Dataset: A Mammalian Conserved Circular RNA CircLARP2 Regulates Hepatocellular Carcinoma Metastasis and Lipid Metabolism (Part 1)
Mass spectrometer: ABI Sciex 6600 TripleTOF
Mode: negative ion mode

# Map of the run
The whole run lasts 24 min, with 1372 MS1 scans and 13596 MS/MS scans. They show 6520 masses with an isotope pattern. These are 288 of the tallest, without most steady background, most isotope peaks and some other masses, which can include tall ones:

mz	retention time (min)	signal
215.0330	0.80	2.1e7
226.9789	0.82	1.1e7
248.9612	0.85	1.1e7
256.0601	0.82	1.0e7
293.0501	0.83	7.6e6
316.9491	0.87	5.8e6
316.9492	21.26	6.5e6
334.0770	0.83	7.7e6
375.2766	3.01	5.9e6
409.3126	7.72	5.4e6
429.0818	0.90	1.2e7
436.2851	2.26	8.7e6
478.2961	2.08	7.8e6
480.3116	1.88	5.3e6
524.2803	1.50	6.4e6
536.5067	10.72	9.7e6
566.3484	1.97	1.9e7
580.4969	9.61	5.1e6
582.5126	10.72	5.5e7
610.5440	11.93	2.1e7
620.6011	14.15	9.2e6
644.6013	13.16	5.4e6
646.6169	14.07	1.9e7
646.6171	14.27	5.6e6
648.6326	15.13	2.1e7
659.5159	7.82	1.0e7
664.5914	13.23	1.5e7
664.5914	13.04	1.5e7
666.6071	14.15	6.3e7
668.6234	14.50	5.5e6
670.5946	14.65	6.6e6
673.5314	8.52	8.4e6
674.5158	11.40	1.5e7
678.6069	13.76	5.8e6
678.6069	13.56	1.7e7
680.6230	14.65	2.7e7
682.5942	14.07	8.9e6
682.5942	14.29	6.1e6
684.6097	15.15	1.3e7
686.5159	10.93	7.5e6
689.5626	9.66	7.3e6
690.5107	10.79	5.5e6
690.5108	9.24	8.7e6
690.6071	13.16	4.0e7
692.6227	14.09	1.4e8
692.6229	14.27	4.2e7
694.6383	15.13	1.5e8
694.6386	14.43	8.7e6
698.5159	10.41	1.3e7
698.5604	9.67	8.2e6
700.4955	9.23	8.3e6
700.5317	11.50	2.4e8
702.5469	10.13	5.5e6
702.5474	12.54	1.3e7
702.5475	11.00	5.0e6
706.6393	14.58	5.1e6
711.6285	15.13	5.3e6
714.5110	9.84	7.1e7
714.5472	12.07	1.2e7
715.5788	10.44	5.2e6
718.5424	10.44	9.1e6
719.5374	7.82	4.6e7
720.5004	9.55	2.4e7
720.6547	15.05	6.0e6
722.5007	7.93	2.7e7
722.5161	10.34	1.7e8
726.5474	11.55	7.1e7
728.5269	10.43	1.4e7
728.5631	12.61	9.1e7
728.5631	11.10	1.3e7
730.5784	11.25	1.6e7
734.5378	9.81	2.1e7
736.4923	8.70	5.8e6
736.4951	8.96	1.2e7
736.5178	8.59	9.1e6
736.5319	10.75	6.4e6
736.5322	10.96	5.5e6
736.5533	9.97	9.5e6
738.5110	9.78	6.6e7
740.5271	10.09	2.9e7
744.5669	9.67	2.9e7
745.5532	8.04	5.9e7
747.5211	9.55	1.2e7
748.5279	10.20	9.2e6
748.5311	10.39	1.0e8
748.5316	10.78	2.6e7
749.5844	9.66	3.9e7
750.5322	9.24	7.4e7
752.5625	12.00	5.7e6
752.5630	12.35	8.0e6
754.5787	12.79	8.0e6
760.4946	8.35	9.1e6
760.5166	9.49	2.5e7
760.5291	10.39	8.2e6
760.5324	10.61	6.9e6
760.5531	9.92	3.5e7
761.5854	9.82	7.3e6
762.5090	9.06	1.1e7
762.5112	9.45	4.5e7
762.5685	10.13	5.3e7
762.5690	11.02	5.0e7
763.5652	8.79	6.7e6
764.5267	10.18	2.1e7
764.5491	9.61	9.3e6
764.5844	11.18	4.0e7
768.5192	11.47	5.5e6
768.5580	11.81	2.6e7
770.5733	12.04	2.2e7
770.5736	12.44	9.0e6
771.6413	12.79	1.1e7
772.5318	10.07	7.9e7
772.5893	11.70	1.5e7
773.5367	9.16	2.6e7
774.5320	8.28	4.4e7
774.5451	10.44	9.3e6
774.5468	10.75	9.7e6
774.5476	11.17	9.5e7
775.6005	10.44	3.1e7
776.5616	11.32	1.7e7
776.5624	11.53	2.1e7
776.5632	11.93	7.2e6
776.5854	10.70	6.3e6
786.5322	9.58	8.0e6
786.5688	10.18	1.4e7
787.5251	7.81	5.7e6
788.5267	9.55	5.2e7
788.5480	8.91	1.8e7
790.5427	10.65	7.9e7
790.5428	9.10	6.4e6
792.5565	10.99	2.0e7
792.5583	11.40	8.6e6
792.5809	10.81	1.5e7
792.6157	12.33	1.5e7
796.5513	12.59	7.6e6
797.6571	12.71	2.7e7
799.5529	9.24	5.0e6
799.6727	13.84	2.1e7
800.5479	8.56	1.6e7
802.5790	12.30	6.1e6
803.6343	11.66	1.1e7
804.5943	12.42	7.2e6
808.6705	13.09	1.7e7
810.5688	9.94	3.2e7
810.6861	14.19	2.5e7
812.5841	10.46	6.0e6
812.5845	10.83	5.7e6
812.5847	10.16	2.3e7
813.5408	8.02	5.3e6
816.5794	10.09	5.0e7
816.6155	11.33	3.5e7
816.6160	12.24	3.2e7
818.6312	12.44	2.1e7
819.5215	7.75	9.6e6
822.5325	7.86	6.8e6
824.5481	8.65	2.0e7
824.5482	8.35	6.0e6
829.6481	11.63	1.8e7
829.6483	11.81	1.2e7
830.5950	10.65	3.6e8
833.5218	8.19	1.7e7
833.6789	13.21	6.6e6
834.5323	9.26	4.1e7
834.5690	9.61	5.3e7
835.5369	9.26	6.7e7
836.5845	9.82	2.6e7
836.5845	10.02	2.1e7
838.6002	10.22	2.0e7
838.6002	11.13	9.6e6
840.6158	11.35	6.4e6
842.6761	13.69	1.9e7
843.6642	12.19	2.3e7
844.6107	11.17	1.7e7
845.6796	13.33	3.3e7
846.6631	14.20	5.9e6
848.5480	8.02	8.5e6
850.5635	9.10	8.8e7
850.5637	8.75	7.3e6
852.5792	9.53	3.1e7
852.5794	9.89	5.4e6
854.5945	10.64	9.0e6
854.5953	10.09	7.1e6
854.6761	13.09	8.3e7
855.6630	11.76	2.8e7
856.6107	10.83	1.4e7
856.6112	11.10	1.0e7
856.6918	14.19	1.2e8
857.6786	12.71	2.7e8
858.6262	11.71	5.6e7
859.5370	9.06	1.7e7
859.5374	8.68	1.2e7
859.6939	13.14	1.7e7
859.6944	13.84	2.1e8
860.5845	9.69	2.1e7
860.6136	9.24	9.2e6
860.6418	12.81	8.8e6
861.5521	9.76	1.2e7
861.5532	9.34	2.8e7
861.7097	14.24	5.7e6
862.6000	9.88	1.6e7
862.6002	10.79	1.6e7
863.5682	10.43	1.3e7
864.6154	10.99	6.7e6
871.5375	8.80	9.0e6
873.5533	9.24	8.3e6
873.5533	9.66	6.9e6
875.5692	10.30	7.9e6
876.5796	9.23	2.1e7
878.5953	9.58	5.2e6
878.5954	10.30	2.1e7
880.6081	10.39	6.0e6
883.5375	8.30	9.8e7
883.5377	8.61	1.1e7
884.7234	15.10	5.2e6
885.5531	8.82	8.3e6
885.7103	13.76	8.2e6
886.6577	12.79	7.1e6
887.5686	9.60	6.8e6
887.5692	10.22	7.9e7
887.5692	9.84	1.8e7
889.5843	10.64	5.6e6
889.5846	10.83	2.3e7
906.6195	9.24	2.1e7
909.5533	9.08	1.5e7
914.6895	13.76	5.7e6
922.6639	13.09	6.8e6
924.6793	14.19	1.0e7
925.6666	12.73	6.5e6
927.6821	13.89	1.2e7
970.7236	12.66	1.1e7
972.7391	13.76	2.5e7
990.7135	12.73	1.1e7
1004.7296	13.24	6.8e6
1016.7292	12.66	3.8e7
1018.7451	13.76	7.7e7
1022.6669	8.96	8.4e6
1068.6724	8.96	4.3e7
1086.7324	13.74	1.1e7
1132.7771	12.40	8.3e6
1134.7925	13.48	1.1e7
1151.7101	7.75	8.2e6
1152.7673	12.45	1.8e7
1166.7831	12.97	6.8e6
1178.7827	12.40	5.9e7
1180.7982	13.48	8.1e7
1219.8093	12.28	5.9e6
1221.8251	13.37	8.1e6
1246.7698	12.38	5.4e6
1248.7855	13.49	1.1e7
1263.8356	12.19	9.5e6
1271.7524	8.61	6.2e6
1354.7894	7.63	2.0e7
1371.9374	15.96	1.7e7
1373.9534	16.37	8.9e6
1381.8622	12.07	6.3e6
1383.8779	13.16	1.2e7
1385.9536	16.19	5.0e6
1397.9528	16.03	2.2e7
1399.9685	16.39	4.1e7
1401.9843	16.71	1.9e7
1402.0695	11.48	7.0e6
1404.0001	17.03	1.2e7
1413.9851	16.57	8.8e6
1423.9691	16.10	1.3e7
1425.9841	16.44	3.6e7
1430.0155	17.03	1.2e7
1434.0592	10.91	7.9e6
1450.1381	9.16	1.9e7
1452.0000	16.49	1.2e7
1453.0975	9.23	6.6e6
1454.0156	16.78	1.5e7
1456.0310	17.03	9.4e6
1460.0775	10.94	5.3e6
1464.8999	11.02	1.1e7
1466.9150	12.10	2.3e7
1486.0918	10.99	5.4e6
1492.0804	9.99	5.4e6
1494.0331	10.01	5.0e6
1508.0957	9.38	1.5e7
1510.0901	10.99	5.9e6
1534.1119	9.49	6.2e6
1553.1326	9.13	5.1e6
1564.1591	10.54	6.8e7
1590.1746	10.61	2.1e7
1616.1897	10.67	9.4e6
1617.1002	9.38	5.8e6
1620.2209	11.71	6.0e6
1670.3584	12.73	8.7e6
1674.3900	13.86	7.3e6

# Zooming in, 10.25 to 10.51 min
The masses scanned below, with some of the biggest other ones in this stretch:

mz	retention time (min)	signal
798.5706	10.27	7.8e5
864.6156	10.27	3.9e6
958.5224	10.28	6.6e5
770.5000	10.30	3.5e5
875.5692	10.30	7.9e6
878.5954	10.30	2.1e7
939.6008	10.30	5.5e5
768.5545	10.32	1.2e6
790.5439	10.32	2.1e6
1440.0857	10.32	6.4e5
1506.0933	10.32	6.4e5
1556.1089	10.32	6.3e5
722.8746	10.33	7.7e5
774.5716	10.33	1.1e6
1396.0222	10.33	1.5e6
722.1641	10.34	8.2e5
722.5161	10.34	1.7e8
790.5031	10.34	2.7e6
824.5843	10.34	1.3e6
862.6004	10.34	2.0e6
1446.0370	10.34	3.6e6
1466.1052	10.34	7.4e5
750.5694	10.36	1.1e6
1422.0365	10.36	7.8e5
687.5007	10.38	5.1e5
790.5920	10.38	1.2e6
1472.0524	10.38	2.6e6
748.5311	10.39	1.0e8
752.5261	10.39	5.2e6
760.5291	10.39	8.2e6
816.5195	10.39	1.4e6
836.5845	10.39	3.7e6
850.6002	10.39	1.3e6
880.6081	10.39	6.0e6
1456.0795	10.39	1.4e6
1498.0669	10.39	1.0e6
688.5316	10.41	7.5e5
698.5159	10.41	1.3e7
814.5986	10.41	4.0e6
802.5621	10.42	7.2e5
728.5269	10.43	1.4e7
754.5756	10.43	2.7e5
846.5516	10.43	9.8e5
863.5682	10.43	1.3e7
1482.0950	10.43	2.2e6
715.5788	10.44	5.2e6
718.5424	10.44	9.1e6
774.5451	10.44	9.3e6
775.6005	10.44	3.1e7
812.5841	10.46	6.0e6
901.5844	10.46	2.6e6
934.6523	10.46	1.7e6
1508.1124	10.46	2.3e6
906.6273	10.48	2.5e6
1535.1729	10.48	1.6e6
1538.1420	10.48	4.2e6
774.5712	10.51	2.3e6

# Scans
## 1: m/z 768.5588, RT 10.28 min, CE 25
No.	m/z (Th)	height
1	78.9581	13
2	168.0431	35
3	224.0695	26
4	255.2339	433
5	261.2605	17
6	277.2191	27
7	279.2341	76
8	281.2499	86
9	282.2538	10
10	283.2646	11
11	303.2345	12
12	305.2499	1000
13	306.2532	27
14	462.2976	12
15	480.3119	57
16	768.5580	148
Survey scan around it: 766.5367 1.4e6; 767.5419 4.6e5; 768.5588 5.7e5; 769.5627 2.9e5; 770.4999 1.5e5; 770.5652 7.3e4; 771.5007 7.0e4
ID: The ion is C43H79NO8P-. (p = 0.99). Class: Glycerophospholipids.
Assigned peaks:
  255.2339 C16H31O2-
  279.2341 C18H31O2-
  281.2499 C18H33O2-
  305.2499 C20H33O2-
  480.3119 C23H47NO7P-
  768.5580 precursor

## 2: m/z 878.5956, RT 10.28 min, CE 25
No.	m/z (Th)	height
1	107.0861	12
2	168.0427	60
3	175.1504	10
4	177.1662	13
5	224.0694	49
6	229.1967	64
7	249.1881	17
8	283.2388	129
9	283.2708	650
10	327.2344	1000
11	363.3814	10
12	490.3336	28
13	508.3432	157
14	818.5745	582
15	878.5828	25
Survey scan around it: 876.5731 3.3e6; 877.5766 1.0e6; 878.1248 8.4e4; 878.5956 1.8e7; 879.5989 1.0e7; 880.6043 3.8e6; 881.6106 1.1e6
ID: A weak lead: PC 40:6, C48H84NO8P, [M+HCOO]-. (p = 0.54).
Assigned peaks:
  168.0427 C4H11NO4P-
  224.0694 C7H15NO5P-
  229.1967 C17H25-
  327.2344 C22H31O2-
  508.3432 C25H51NO7P-
  818.5745 C47H81NO8P- loss of C2H4O2

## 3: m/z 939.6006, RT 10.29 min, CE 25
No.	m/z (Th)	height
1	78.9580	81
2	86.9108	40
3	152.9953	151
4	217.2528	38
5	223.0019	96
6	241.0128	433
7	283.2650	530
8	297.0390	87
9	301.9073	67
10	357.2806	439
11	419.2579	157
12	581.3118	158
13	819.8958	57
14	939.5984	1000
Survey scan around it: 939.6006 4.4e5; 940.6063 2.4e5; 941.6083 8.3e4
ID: phosphatidylinositol; PI 18:0_24:5; C51H89O13P; [M-H]-.
Assigned peaks:
  223.0019 C6H8O7P-
  241.0128 C6H10O8P-
  283.2650 C18H35O2-
  297.0390 C9H14O9P-
  357.2806 C24H37O2-
  419.2579 C21H40O6P-
  581.3118 C27H50O11P-
  939.5984 precursor

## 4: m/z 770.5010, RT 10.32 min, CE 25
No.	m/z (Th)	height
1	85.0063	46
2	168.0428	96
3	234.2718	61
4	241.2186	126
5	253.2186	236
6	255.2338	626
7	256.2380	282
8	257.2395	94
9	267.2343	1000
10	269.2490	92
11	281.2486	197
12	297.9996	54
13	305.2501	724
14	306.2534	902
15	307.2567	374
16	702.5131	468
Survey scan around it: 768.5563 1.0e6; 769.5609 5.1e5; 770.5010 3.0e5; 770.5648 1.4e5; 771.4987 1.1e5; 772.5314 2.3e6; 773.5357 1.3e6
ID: Ion formula probably C41H73NO10P-. (p = 0.62). Class: Glycerophospholipids.
Assigned peaks:
  85.0063 H6O3P-
  168.0428 C4H11NO4P-
  241.2186 C15H29O2-
  253.2186 C16H29O2-
  255.2338 C16H31O2-
  267.2343 C17H31O2-
  269.2490 C17H33O2-
  281.2486 C18H33O2-
  305.2501 C20H33O2-

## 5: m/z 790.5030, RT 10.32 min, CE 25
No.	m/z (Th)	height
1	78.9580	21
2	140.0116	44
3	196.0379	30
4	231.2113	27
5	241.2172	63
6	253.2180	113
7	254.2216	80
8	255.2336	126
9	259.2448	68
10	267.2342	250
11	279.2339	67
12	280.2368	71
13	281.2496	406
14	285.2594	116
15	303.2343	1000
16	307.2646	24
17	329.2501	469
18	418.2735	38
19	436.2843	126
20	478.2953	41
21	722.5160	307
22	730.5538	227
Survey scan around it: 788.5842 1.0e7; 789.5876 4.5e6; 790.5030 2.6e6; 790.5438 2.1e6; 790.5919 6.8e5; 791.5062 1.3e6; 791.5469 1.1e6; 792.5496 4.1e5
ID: Probably PE O-36:5, C41H74NO7P, as [M-H+HCOONa]-. Another ion of the same compound would help confirm this. (p = 0.90) The spectrum may be mixed.
Assigned peaks:
  241.2172 C15H29O2-
  253.2180 C16H29O2-
  255.2336 C16H31O2-
  259.2448 C19H31-
  267.2342 C17H31O2-
  279.2339 C18H31O2-
  281.2496 C18H33O2-
  285.2594 C21H33-
  303.2343 C20H31O2-
  329.2501 C22H33O2-
  722.5160 C41H73NO7P- loss of CHNaO2

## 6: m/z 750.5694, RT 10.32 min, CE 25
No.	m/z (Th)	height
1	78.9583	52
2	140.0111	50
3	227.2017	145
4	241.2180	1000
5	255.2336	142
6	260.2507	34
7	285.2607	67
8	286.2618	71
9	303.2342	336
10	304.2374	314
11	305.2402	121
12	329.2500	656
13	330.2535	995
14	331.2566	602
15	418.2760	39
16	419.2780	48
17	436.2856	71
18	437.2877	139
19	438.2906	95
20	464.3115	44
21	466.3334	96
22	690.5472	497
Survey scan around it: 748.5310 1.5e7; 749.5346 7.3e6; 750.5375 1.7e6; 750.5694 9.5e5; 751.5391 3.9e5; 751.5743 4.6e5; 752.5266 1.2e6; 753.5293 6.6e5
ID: A weak lead: PC O-31:0, C39H80NO7P, [M+HCOO]-. (p = 0.52) The spectrum may be mixed.
Assigned peaks:
  227.2017 C14H27O2-
  241.2180 C15H29O2-
  255.2336 C16H31O2-
  285.2607 C21H33-
  303.2342 C20H31O2-
  329.2500 C22H33O2-
  436.2856 C21H43NO6P-
  690.5472 C38H77NO7P- loss of C2H4O2

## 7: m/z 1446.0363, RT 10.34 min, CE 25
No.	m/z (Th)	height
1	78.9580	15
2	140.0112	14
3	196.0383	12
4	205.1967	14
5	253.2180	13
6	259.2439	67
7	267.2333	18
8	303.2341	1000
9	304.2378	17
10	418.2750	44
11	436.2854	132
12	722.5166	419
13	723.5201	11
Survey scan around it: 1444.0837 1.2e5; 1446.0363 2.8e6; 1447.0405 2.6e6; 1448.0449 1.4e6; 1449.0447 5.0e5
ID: Appears at about the same time as scan 5, and the two masses fit one molecule, C41H74NO7P, as [M-H+HCOONa]- there and [2M-H]- here. Lipid PE O-36:5 (C41H74NO7P, [2M-H]-); chains and positions are not fixed. Another ion of the same compound would help confirm this. (p = 0.90).
Assigned peaks:
  259.2439 C19H31-
  303.2341 C20H31O2-
  418.2750 C21H41NO5P-
  436.2854 C21H43NO6P-

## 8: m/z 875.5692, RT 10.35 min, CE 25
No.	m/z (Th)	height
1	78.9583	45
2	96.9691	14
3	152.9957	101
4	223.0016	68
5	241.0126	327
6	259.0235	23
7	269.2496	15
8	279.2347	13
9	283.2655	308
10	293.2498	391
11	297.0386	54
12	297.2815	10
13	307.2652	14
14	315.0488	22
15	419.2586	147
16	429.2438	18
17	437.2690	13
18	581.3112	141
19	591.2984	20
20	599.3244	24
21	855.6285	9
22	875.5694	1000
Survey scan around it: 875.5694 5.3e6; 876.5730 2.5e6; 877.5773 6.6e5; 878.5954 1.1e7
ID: Level 3: PI 18:0_19:2 | C46H85O13P | [M-H]-.
Assigned peaks:
  152.9957 C3H6O5P-
  223.0016 C6H8O7P-
  241.0126 C6H10O8P-
  259.0235 C6H12O9P-
  283.2655 C18H35O2-
  293.2498 C19H33O2-
  297.0386 C9H14O9P-
  315.0488 C9H16O10P-
  419.2586 C21H40O6P-
  581.3112 C27H50O11P-
  875.5694 precursor

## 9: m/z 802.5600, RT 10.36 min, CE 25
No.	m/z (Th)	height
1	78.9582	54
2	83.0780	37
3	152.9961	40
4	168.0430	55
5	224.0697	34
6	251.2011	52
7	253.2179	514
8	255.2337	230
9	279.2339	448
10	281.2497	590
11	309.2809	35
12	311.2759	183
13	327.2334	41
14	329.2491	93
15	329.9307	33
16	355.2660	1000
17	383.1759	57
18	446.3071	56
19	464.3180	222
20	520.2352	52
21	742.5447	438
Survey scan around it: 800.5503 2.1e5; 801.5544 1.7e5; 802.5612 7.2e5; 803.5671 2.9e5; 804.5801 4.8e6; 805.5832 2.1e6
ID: Ion formula probably C43H81NO10P-. (p = 0.82). Class: Glycerophospholipids.
Assigned peaks:
  152.9961 C3H6O5P-
  168.0430 C4H11NO4P-
  253.2179 C16H29O2-
  255.2337 C16H31O2-
  279.2339 C18H31O2-
  281.2497 C18H33O2-
  311.2759 C23H35-
  327.2334 C22H31O2-
  329.2491 C22H33O2-
  355.2660 C24H35O2-

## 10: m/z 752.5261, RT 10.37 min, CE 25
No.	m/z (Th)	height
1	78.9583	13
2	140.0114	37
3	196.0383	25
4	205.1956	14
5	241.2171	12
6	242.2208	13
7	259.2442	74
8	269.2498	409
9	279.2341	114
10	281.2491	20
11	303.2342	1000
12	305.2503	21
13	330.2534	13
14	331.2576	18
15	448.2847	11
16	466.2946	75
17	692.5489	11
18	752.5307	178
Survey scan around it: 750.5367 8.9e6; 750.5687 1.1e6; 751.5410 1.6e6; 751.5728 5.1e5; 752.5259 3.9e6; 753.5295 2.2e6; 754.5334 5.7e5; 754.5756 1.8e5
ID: The fragments point to phosphatidylethanolamine: PE 17:0_20:4, C42H76NO8P, [M-H]-. Chain lengths come from the fragments; sn-positions and double-bond positions are open.
Assigned peaks:
  259.2442 C19H31-
  269.2498 C17H33O2-
  279.2341 C18H31O2-
  303.2342 C20H31O2-
  466.2946 C22H45NO7P-
  752.5307 precursor

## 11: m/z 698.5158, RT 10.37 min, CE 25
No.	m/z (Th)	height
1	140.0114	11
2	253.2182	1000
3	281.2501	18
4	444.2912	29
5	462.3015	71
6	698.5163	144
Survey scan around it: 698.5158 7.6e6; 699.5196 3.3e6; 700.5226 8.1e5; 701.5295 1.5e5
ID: The ion is C39H73NO7P-. (p = 1.00). Class: Glycerophospholipids.
Assigned peaks:
  253.2182 C16H29O2-
  462.3015 C23H45NO6P-
  698.5163 precursor

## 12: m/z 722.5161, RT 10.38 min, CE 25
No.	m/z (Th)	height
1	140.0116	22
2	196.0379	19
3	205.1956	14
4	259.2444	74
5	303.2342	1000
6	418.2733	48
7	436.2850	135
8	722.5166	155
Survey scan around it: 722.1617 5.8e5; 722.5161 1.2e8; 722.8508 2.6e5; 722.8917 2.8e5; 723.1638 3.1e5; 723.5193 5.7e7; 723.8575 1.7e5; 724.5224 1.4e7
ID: Comes out with scan 5, and together they fit one molecule, C41H74NO7P, as [M-H+HCOONa]- there and [M-H]- here. The ion is then C41H73NO7P-.
Assigned peaks:
  259.2444 C19H31-
  303.2342 C20H31O2-
  418.2733 C21H41NO5P-
  436.2850 C21H43NO6P-
  722.5166 precursor

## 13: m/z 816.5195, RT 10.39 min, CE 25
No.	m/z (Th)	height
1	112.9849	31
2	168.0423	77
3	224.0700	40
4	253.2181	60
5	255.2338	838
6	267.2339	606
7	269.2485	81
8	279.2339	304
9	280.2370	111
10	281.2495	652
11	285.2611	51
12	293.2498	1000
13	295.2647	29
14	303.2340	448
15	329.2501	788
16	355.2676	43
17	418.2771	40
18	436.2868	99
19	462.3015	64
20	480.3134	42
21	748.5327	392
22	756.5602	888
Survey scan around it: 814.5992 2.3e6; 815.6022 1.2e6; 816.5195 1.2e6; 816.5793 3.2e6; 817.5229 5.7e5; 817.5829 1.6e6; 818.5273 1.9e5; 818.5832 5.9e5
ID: Probably PE O-38:6, C43H76NO7P, as [M-H+HCOONa]-. Another ion of the same compound would help confirm this. (p = 0.90) The spectrum may be mixed.
Assigned peaks:
  253.2181 C16H29O2-
  255.2338 C16H31O2-
  267.2339 C17H31O2-
  269.2485 C17H33O2-
  279.2339 C18H31O2-
  281.2495 C18H33O2-
  293.2498 C19H33O2-
  303.2340 C20H31O2-
  329.2501 C22H33O2-
  436.2868 C28H38NO3-
  480.3134 C30H42NO4-
  748.5327 C43H75NO7P- loss of CHNaO2

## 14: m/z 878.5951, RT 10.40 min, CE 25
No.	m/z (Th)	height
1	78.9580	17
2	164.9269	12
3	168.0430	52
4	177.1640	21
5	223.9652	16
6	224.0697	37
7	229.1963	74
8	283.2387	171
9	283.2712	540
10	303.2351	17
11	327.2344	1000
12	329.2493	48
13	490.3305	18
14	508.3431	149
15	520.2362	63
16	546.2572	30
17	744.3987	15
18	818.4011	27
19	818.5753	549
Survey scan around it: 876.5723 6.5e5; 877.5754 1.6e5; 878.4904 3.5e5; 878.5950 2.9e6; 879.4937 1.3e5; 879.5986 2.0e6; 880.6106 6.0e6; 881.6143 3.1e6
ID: A weak lead: PC 40:6, C48H84NO8P, [M+HCOO]-. (p = 0.53).
Assigned peaks:
  168.0430 C4H11NO4P-
  229.1963 C17H25-
  327.2344 C22H31O2-
  329.2493 C22H33O2-
  508.3431 C25H51NO7P-
  818.5753 C47H81NO8P- loss of C2H4O2

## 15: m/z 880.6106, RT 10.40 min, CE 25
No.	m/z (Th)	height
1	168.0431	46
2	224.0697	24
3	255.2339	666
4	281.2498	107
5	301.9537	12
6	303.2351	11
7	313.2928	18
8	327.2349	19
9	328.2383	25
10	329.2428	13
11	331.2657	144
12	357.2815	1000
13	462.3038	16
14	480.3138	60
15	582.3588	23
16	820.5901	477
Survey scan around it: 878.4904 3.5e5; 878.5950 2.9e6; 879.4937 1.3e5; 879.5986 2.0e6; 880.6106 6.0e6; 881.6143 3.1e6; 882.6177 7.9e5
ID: [M+HCOO]- of PC 16:0_24:5, C48H86NO8P (rule-based lipid annotation).
Assigned peaks:
  168.0431 C4H11NO4P-
  255.2339 C16H31O2-
  281.2498 C18H33O2-
  331.2657 C22H35O2-
  357.2815 C24H37O2-
  480.3138 C30H42NO4-
  820.5901 C47H83NO8P- loss of C2H4O2

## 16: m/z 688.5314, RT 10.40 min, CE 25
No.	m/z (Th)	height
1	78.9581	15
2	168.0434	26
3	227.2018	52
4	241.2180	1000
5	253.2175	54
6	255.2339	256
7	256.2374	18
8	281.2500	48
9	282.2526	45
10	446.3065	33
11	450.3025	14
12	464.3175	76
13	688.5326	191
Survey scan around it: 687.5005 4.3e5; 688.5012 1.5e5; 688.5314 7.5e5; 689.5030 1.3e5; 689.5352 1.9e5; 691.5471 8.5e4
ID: The ion is C38H75NO7P-. (p = 0.99). Class: Glycerophospholipids.
Assigned peaks:
  227.2018 C14H27O2-
  241.2180 C15H29O2-
  253.2175 C16H29O2-
  255.2339 C16H31O2-
  281.2500 C18H33O2-
  464.3175 C23H47NO6P-
  688.5326 precursor

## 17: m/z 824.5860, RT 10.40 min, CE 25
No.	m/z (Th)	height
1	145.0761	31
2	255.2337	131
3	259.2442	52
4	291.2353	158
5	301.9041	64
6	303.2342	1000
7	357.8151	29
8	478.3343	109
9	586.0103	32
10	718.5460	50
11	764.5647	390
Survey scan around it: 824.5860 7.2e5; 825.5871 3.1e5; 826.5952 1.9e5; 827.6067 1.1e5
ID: Ion C46H83NO9P-, likely [M+HCOO]- of C45H82NO7P; structure open. (p = 0.96). Class: Glycerophospholipids.
Assigned peaks:
  255.2337 C16H31O2-
  259.2442 C19H31-
  303.2342 C20H31O2-
  718.5460 C46H72NO5-
  764.5647 C44H79NO7P- loss of C2H4O2

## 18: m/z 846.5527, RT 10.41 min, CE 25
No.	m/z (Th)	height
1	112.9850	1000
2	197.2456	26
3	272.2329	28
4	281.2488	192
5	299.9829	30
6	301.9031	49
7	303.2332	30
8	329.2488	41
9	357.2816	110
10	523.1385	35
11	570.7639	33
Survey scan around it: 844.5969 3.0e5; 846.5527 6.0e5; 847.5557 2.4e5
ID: Ion formula probably C44H81NO12P-. Another ion of the same compound would help confirm this. Much of the strong signal is not assigned to this ion.

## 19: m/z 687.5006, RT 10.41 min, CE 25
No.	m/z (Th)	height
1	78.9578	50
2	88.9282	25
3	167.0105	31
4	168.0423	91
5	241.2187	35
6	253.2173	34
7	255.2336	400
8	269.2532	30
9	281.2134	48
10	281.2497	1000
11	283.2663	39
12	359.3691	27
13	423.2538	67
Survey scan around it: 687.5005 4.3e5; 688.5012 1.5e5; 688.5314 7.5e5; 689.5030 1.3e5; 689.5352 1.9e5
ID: Tentatively CCCCCCC=CCCCCCCCCCC(=O)OC(COC(=O)CCCCCCCCCCCCCCC)COP(=O)(O)OC or a related isomer (C38H73O8P, [M-H]-). (p = 0.57). Class: Glycerophospholipids.
Assigned peaks:
  255.2336 C16H31O2-
  281.2134 C17H29O3-
  281.2497 C18H33O2-
  423.2538 C20H40O7P-

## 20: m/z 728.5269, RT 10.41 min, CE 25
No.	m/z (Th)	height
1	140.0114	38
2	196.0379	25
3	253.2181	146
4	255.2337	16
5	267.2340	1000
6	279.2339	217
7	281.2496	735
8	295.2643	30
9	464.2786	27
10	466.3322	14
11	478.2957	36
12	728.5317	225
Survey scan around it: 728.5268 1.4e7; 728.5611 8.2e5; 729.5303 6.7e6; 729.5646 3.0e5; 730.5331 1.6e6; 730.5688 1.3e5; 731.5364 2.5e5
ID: PE 17:1_18:1, C40H76NO8P, [M-H]-; phosphatidylethanolamine by its class-specific fragments.
Assigned peaks:
  253.2181 C16H29O2-
  267.2340 C17H31O2-
  279.2339 C18H31O2-
  281.2496 C18H33O2-
  728.5317 precursor

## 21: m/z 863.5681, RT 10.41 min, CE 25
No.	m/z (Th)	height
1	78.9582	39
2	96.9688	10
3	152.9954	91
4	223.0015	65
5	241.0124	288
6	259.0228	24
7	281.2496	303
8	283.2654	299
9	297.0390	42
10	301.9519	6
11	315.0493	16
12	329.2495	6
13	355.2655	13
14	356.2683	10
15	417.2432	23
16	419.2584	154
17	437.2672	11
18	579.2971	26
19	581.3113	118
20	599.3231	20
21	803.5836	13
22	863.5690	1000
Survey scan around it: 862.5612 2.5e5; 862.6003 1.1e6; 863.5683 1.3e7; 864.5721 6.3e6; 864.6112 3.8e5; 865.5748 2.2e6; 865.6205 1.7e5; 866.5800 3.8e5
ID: phosphatidylinositol; PI 18:0_18:1; C45H85O13P; [M-H]-.
Assigned peaks:
  152.9954 C3H6O5P-
  223.0015 C6H8O7P-
  241.0124 C6H10O8P-
  259.0228 C6H12O9P-
  281.2496 C18H33O2-
  283.2654 C18H35O2-
  297.0390 C9H14O9P-
  315.0493 C9H16O10P-
  355.2655 C24H35O2-
  417.2432 C21H38O6P-
  419.2584 C21H40O6P-
  579.2971 C27H48O11P-
  581.3113 C27H50O11P-
  599.3231 C27H52O12P-
  863.5690 precursor

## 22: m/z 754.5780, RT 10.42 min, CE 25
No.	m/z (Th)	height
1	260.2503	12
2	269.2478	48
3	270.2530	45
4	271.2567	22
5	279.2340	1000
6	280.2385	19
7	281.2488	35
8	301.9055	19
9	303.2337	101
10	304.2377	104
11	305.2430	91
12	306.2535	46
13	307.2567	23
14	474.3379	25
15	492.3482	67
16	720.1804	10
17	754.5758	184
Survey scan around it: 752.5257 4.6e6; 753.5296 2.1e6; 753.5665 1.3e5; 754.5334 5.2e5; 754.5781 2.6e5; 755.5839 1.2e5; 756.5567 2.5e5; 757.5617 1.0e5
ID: Ion formula probably C43H81NO7P-. (p = 0.69) The spectrum may be mixed.
Assigned peaks:
  279.2340 C18H31O2-
  303.2337 C20H31O2-
  492.3482 C25H51NO6P-
  754.5758 precursor

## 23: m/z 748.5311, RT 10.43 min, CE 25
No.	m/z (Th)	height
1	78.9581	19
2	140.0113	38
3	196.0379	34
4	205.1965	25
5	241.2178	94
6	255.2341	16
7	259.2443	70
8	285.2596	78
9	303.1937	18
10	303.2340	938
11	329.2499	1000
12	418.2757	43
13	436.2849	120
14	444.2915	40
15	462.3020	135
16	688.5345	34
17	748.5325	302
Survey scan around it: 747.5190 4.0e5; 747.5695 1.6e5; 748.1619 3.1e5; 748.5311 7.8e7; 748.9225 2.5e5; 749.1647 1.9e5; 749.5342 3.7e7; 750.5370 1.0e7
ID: Elutes with scan 13, and together they fit one molecule, C43H76NO7P, as [M-H+HCOONa]- there and [M-H]- here. The ion is then C43H75NO7P-.
Assigned peaks:
  241.2178 C15H29O2-
  259.2443 C19H31-
  285.2596 C21H33-
  303.2340 C20H31O2-
  329.2499 C22H33O2-
  436.2849 C21H43NO6P-
  748.5325 precursor

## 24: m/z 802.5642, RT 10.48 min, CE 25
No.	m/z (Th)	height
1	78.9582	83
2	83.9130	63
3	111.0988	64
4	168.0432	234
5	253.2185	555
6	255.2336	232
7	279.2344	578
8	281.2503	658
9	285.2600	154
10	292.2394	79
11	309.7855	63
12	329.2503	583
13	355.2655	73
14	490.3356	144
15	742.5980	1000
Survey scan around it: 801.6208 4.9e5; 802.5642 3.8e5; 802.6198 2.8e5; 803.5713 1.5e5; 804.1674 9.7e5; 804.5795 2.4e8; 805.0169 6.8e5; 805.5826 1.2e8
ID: Ion formula probably C43H81NO10P-. (p = 0.74).
Assigned peaks:
  168.0432 C4H11NO4P-
  253.2185 C16H29O2-
  255.2336 C16H31O2-
  279.2344 C18H31O2-
  281.2503 C18H33O2-
  285.2600 C21H33-
  329.2503 C22H33O2-
  355.2655 C24H35O2-

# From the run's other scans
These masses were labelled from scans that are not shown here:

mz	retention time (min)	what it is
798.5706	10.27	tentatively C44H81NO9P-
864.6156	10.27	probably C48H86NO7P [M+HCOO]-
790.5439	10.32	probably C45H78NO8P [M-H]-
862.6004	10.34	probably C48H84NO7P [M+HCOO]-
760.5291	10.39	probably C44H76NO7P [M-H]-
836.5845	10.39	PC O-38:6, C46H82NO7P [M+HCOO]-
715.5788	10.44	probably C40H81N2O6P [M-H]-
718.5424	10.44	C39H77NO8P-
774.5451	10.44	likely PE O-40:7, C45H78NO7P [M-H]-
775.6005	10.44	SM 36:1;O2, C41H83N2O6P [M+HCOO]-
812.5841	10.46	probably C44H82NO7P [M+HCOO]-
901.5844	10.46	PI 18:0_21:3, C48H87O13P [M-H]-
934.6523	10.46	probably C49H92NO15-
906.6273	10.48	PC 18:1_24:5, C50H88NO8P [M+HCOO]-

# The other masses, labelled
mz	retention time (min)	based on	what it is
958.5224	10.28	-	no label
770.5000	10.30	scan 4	tentatively C41H73NO10P-
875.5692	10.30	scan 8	PI 18:0_19:2, C46H85O13P [M-H]-
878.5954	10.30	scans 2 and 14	tentatively PC 40:6, C48H84NO8P [M+HCOO]-
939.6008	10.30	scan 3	PI 18:0_24:5, C51H89O13P [M-H]-
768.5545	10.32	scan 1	C43H79NO8P-
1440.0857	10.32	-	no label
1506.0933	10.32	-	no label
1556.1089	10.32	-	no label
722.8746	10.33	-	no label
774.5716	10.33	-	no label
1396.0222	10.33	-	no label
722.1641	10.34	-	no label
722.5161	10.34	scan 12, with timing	probably [M-H]- of the molecule that gives 790.5031 (likely PE O-36:5)
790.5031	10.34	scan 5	likely PE O-36:5, C41H74NO7P [M-H+HCOONa]- (the spectrum may be mixed)
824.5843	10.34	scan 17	probably C45H82NO7P [M+HCOO]-
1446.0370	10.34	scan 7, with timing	probably [2M-H]- of the molecule that gives 790.5031 (likely PE O-36:5)
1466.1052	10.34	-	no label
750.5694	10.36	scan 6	tentatively PC O-31:0, C39H80NO7P [M+HCOO]- (the spectrum may be mixed)
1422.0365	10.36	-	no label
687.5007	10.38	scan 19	tentatively CCCCCCC=CCCCCCCCCCC(=O)OC(COC(=O)CCCCCCCCCCCCCCC)COP(=O)(O)OC or an isomer, C38H73O8P [M-H]-
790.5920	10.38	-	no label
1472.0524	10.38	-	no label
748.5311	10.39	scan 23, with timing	probably [M-H]- of the molecule that gives 816.5195 (likely PE O-38:6)
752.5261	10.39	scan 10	PE 17:0_20:4, C42H76NO8P [M-H]-
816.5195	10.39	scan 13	likely PE O-38:6, C43H76NO7P [M-H+HCOONa]- (the spectrum may be mixed)
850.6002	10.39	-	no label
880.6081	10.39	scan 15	PC 16:0_24:5, C48H86NO8P [M+HCOO]-
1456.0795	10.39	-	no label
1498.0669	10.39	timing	probably [2M-H]- of the molecule that gives 816.5195 (likely PE O-38:6)
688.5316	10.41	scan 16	C38H75NO7P-
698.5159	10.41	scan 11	C39H73NO7P-
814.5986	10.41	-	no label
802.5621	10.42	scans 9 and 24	tentatively C43H81NO10P-
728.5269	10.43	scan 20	PE 17:1_18:1, C40H76NO8P [M-H]-
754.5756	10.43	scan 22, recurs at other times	tentatively C43H81NO7P- (the spectrum may be mixed) (perhaps background, or a peak's tail)
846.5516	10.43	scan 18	tentatively C44H81NO12P- (the spectrum may be mixed)
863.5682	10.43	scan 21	PI 18:0_18:1, C45H85O13P [M-H]-
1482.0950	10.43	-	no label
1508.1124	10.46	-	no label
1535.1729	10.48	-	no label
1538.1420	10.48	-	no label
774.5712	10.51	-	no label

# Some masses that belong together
- At 10.34 min, 3 masses probably come from one molecule, likely PE O-36:5 (C41H74NO7P): 790.5031 [M-H+HCOONa]-, 722.5161 [M-H]- and 1446.0370 [2M-H]-.
- At 10.39 min, 3 masses probably come from one molecule, likely PE O-38:6 (C43H76NO7P): 816.5195 [M-H+HCOONa]-, 748.5311 [M-H]- and 1498.0669 [2M-H]-.